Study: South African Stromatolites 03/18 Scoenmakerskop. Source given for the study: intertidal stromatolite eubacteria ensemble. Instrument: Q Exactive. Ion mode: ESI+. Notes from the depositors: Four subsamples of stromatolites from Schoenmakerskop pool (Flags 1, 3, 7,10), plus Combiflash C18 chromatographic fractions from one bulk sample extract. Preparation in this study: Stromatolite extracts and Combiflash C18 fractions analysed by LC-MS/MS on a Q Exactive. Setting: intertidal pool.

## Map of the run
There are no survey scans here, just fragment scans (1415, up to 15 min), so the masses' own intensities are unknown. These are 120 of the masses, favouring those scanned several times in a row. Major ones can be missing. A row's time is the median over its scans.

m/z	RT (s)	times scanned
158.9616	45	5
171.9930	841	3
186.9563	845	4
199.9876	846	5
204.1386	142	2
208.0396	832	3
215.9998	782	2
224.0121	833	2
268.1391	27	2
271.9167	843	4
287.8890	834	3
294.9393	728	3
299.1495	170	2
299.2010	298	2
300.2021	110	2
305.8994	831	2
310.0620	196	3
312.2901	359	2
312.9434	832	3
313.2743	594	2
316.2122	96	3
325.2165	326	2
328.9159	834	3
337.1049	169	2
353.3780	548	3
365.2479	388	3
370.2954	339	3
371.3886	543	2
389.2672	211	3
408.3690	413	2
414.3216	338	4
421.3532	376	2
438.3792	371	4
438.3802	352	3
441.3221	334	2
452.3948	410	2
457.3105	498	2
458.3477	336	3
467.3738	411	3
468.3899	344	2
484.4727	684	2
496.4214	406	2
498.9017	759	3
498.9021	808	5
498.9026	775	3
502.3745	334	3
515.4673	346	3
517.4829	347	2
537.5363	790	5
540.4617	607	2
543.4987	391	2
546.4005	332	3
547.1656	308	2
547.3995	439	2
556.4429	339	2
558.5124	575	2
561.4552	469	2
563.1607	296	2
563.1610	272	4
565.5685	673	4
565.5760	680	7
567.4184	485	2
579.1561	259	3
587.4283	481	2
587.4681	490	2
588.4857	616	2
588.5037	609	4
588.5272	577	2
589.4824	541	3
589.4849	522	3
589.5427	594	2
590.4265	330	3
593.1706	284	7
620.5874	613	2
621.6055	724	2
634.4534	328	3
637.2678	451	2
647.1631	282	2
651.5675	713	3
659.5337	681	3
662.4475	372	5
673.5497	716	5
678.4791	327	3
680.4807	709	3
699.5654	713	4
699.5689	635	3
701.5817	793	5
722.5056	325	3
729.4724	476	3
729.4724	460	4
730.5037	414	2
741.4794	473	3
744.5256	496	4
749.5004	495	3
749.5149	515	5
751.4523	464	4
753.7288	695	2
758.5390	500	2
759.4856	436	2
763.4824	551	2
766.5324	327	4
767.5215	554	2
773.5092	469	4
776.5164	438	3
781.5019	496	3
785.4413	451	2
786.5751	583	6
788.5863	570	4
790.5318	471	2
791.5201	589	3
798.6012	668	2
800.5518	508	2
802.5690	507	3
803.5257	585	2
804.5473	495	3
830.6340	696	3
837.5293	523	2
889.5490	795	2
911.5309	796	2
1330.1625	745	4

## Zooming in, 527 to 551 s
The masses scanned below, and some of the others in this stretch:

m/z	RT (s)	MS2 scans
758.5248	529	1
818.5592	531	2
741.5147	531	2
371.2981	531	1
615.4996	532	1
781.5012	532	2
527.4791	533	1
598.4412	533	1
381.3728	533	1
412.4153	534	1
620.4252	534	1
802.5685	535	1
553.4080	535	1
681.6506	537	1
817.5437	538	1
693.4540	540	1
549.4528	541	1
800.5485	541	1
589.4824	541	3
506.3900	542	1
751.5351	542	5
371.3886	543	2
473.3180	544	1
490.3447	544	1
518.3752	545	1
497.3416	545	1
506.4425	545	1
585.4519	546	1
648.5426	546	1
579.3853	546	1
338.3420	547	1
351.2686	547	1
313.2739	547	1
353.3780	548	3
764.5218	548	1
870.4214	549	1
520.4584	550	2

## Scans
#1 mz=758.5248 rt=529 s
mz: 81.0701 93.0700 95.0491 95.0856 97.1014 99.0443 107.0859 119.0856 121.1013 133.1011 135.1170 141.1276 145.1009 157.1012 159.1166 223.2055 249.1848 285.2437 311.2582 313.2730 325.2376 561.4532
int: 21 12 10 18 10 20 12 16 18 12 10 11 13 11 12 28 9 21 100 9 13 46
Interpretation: Fragments with one fitting formula: 121.1013 C9H13+, 119.0856 C9H11+, 99.0443 C5H7O2+, 95.0856 C7H11+, 81.0701 C6H9+. No confident formula. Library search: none.

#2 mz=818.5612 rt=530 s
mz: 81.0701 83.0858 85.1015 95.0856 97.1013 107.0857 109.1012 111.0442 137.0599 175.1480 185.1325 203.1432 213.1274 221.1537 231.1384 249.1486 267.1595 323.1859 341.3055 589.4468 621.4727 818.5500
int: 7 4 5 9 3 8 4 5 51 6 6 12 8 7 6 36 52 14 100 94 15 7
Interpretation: Fragments with one fitting formula: 111.0442 C6H7O2+, 107.0857 C8H11+, 95.0856 C7H11+, 85.1015 C6H13+, 81.0701 C6H9+. No confident formula. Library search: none.

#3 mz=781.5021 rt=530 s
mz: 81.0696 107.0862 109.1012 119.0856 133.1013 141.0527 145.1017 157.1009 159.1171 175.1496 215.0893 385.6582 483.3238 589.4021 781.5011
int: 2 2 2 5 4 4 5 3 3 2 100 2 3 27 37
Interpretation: Likely formula C48H70O7 ([M+Na]+, ion C48H70NaO7+). Estimated probability 0.99. Likely class: Prenol lipids.
Structure candidates for C48H70O7 [M+Na]+, most likely first: Myxol 2'-(2,4-di-O-methyl-fucoside), COC1C(C)OC(OC(C=CC(C)=CC=CC(C)=CC=CC(C)=CC=CC=C(C)C=CC=C(C)C=CC2=C(C)CC(O)CC2(C)C)C(C)(C)O)C(OC)C1O: 43%; not listed: 57%

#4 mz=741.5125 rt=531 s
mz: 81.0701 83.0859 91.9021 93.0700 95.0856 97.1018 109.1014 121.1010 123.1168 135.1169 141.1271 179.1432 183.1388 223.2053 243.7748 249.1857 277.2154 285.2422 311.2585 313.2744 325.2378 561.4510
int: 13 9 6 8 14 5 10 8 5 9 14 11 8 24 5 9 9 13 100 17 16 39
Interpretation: Fragments: 561.4510 C35H61O5+, 325.2378 C19H33O4+, 313.2744 C19H37O3+, 311.2585 C19H35O3+, 223.2053 C15H27O+, 95.0856 C7H11+. Best ion formula, uncertain: C41H73O11+. Estimated probability 0.51.

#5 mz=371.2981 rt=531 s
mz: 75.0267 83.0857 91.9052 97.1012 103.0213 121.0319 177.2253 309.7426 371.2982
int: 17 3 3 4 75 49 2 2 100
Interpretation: Peaks explained: 121.0319 C4H9O2S+, 103.0213 C4H7OS+, 75.0267 C3H7S+. Likely formula C22H42O2S ([M+H]+, ion C22H43O2S+). Estimated probability 0.76. Likely class: Fatty Acyls.
Structure candidates for C22H42O2S [M+H]+, most likely first: octadec-9-enyl 4-sulfanylbutanoate, CCCCCCCCC=CCCCCCCCCOC(=O)CCCS: 21%; CCCCCCCCC=CCCCCCCCCOC(=O)CCSC (in silico): 3%; not listed: 76%

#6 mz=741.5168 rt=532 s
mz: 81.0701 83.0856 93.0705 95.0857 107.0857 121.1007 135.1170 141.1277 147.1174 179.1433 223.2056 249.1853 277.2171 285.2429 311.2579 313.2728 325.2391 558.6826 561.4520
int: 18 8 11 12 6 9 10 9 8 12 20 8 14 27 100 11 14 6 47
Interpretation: Losses from the precursor: C6H12O6 to 561.4520. Best ion formula, uncertain: C41H73O11+. Estimated probability 0.51.

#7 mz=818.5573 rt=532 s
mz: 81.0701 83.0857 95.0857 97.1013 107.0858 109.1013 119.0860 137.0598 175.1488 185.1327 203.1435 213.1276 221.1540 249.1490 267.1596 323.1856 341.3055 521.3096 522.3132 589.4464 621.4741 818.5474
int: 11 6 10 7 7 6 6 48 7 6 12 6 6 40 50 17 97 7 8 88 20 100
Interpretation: Fragments with one fitting formula: 119.0860 C9H11+, 107.0858 C8H11+, 97.1013 C7H13+, 95.0857 C7H11+, 81.0701 C6H9+. No confident formula. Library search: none.

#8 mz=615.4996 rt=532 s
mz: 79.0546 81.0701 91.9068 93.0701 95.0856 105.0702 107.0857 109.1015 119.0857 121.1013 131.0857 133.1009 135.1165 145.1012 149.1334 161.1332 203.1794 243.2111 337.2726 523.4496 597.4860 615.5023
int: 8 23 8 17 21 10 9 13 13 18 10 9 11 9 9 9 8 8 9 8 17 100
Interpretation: Fragments: 121.1013 C9H13+, 95.0856 C7H11+, 93.0701 C7H9+, 81.0701 C6H9+. Likely formula C39H66O5 ([M+H]+, ion C39H67O5+). Estimated probability 0.91. Likely class: Glycerolipids.

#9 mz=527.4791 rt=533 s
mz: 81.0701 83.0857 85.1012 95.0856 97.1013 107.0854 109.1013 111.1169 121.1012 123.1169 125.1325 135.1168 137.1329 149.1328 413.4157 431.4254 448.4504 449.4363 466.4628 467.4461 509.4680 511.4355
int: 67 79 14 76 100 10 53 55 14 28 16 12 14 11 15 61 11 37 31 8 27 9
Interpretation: Assigned ions: 97.1013 C7H13+, 83.0857 C6H11+. Likely formula C31H62N2O4 ([M+H]+, ion C31H63N2O4+). Estimated probability 0.92.

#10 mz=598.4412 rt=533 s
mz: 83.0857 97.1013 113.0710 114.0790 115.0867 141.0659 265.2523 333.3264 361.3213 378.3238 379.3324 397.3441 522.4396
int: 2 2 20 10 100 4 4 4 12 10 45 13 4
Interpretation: Fragments with one fitting formula: 115.0867 C5H11N2O+, 113.0710 C5H9N2O+. No confident formula. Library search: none.

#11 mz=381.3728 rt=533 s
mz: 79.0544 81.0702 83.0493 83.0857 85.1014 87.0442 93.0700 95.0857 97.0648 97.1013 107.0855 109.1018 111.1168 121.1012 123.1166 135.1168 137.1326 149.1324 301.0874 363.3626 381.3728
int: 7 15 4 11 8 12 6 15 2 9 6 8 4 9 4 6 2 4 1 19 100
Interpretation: Losses from the precursor: H2O to 363.3626. Probably FA 25:1, C25H48O2, as [M+H]+. Estimated probability 0.79.

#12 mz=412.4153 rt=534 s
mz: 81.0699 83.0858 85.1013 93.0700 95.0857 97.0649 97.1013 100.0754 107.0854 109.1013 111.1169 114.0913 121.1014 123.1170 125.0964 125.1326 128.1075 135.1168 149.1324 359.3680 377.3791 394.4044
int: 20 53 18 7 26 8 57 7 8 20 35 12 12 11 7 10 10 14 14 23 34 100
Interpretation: Likely formula C26H53NO2 ([M+H]+, ion C26H54NO2+). Estimated probability 0.93. Likely class: Fatty Acyls.

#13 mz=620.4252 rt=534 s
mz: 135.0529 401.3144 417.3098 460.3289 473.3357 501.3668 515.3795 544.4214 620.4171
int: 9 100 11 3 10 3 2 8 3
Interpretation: Ranked ion formulas (unconfirmed): C32H59N3NaO7+, score 0.15. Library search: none.

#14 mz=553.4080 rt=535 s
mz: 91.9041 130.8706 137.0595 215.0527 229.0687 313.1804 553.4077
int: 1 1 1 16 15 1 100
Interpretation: Ranked ion formulas (unconfirmed): C36H57O2S+, score 0.78; C30H58NaO7+, score 0.17. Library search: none.

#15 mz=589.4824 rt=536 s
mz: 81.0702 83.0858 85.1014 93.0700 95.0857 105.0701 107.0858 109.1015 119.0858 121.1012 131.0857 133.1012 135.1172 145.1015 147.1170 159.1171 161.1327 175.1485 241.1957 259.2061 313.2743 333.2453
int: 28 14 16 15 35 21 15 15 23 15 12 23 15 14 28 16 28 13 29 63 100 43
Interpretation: Fragment formulas: 313.2743 C19H37O3+, 259.2061 C18H27O+, 241.1957 C18H25+, 147.1170 C11H15+, 95.0857 C7H11+, 81.0702 C6H9+. Likely formula C37H64O5 ([M+H]+, ion C37H65O5+). Estimated probability 0.92.

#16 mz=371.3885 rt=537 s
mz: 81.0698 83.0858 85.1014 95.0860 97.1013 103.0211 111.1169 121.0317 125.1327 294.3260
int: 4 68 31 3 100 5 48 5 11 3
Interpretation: Likely formula C24H50O2 ([M+H]+, ion C24H51O2+). Estimated probability 0.93. Likely class: Fatty Acyls.
Structure candidates for C24H50O2 [M+H]+, most likely first: tetracosane-1,14-diol, CCCCCCCCCCC(O)CCCCCCCCCCCCCO: 12%; tetracosane-1,15-diol, CCCCCCCCCC(O)CCCCCCCCCCCCCCO: 9%; tetracosane-1,12-diol, CCCCCCCCCCCCC(O)CCCCCCCCCCCO: 8%; 1,24-Tetracosanediol, OCCCCCCCCCCCCCCCCCCCCCCCCO: 5%; CCCCCCCCCCCC(O)CCCCCCCCCCCCO (in silico): 4%; not listed: 62%

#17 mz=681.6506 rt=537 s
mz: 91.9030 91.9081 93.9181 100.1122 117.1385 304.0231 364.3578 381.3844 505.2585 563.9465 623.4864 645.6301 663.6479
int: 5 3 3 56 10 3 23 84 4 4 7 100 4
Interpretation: Losses from the precursor: 2 H2O to 645.6301. [M+H]+ of C42H84N2O4; a weak lead is CCCCCCC(O)CCCCCCCCCCC(=O)NCCCCCCNC(=O)CCCCCCCCCCC(O)CCCCCC or something close to it. Estimated probability 0.58.

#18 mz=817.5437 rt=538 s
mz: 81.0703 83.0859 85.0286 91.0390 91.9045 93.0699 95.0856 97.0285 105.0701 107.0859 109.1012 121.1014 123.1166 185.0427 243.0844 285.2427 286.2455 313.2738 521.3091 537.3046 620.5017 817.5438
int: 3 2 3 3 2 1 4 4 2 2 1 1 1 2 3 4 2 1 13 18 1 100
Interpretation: Fragments with one fitting formula: 97.0285 C5H5O2+, 95.0856 C7H11+, 91.0390 C3H7O3+, 85.0286 C4H5O2+, 81.0703 C6H9+. No confident formula. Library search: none.

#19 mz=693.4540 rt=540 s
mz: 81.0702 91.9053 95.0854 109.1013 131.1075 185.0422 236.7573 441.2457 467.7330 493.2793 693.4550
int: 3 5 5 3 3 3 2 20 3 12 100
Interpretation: Fragments with one fitting formula: 109.1013 C8H13+, 95.0854 C7H11+, 81.0702 C6H9+. No confident formula. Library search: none.

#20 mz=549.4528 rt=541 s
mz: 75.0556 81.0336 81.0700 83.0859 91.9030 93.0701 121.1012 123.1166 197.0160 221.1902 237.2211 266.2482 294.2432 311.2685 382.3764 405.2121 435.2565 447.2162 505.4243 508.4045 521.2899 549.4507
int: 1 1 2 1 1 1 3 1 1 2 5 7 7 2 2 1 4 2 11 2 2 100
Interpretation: Fragments with one fitting formula: 123.1166 C9H15+, 121.1012 C9H13+, 83.0859 C6H11+, 81.0700 C6H9+, 75.0556 C2H7N2O+. No confident formula. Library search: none.

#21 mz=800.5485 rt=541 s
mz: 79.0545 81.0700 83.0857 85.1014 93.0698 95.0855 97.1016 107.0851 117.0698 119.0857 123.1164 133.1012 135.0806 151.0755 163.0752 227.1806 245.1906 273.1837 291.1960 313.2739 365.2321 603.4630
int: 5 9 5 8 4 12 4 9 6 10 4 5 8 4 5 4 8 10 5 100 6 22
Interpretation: Fragments with one fitting formula: 135.0806 C9H11O+, 119.0857 C9H11+, 107.0851 C8H11+, 95.0855 C7H11+, 81.0700 C6H9+. No confident formula. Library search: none.

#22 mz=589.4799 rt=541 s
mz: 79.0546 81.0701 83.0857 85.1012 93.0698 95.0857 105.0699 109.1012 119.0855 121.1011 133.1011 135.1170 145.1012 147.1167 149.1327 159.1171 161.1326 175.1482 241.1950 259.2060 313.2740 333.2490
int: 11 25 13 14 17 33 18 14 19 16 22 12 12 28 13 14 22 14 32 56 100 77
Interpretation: Best ion formula, uncertain: C33H61N6O3+. This ion alone may not settle the call. Estimated probability 0.73.

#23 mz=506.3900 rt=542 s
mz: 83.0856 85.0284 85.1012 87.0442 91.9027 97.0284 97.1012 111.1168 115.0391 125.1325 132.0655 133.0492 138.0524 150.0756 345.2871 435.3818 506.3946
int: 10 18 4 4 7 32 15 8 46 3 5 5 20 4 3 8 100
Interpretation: Fragments with one fitting formula: 115.0391 C5H7O3+, 97.1012 C7H13+, 97.0284 C5H5O2+, 85.0284 C4H5O2+, 83.0856 C6H11+. No confident formula. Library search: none.

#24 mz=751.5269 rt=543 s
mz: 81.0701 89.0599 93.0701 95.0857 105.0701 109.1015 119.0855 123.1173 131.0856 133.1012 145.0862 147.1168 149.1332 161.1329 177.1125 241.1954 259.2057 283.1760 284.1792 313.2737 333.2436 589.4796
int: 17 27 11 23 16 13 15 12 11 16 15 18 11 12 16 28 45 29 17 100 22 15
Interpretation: Fragments with one fitting formula: 147.1168 C11H15+, 105.0701 C8H9+, 95.0857 C7H11+, 89.0599 C4H9O2+, 81.0701 C6H9+. Possible markers: 89.0599 (polyethylene glycol unit). Ranked ion formulas (unconfirmed): C45H71N2O7+, score 0.26. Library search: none.

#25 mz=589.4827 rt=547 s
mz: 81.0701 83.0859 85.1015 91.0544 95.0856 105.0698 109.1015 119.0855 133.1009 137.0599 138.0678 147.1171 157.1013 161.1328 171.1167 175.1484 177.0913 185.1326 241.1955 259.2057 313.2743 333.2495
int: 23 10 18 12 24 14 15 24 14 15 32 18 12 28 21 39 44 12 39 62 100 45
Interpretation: Likely formula C37H64O5 ([M+H]+, ion C37H65O5+). Estimated probability 0.89. Likely class: Glycerolipids.

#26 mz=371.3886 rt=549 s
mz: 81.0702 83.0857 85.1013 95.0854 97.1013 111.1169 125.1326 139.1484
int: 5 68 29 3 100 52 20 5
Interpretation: Fragment formulas: 97.1013 C7H13+, 83.0857 C6H11+. Likely formula C24H50O2 ([M+H]+, ion C24H51O2+). Estimated probability 0.93.
Structure candidates for C24H50O2 [M+H]+, most likely first: tetracosane-1,14-diol, CCCCCCCCCCC(O)CCCCCCCCCCCCCO: 12%; tetracosane-1,15-diol, CCCCCCCCCC(O)CCCCCCCCCCCCCCO: 9%; tetracosane-1,12-diol, CCCCCCCCCCCCC(O)CCCCCCCCCCCO: 8%; 1,24-Tetracosanediol, OCCCCCCCCCCCCCCCCCCCCCCCCO: 5%; CCCCCCCCCCCC(O)CCCCCCCCCCCCO (in silico): 4%; not listed: 62%

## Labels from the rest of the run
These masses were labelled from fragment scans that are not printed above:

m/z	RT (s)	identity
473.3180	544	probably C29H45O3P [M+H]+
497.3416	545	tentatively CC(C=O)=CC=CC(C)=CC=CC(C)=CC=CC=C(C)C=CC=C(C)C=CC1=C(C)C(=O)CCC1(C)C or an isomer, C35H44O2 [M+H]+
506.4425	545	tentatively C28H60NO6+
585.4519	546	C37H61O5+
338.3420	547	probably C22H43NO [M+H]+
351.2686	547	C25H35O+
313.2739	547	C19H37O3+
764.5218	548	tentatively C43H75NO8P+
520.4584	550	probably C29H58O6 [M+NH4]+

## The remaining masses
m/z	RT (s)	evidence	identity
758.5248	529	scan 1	unlabelled
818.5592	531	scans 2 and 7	unlabelled
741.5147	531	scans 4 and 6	tentatively C41H73O11+
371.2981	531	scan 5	probably C22H42O2S [M+H]+
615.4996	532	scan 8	probably C39H66O5 [M+H]+
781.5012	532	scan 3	probably C48H70O7 [M+Na]+
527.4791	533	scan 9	probably C31H62N2O4 [M+H]+
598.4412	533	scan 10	unlabelled
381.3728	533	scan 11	likely FA 25:1, C25H48O2 [M+H]+
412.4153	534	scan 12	probably C26H53NO2 [M+H]+
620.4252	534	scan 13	unlabelled
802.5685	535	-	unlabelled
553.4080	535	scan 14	unlabelled
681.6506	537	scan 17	tentatively CCCCCCC(O)CCCCCCCCCCC(=O)NCCCCCCNC(=O)CCCCCCCCCCC(O)CCCCCC or an isomer, C42H84N2O4 [M+H]+, usually a lab contaminant
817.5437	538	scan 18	unlabelled
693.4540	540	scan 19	unlabelled
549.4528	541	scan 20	unlabelled
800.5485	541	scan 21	unlabelled
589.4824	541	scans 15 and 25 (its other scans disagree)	probably C37H64O5 [M+H]+
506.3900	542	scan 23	unlabelled
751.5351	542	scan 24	unlabelled
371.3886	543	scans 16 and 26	probably C24H50O2 [M+H]+
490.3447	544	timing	probably [M+NH4]+ of the molecule that gives 473.3180 (C29H45O3P)
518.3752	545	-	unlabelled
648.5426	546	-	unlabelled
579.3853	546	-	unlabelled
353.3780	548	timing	probably [M+H-H2O]+ of the molecule that gives 371.3886 (C24H50O2)
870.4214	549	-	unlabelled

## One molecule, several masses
- At 543 s, 2 masses probably come from one molecule, C24H50O2: 371.3886 [M+H]+ and 353.3780 [M+H-H2O]+.
- At 544 s, 2 masses probably come from one molecule, C29H45O3P: 473.3180 [M+H]+ and 490.3447 [M+NH4]+.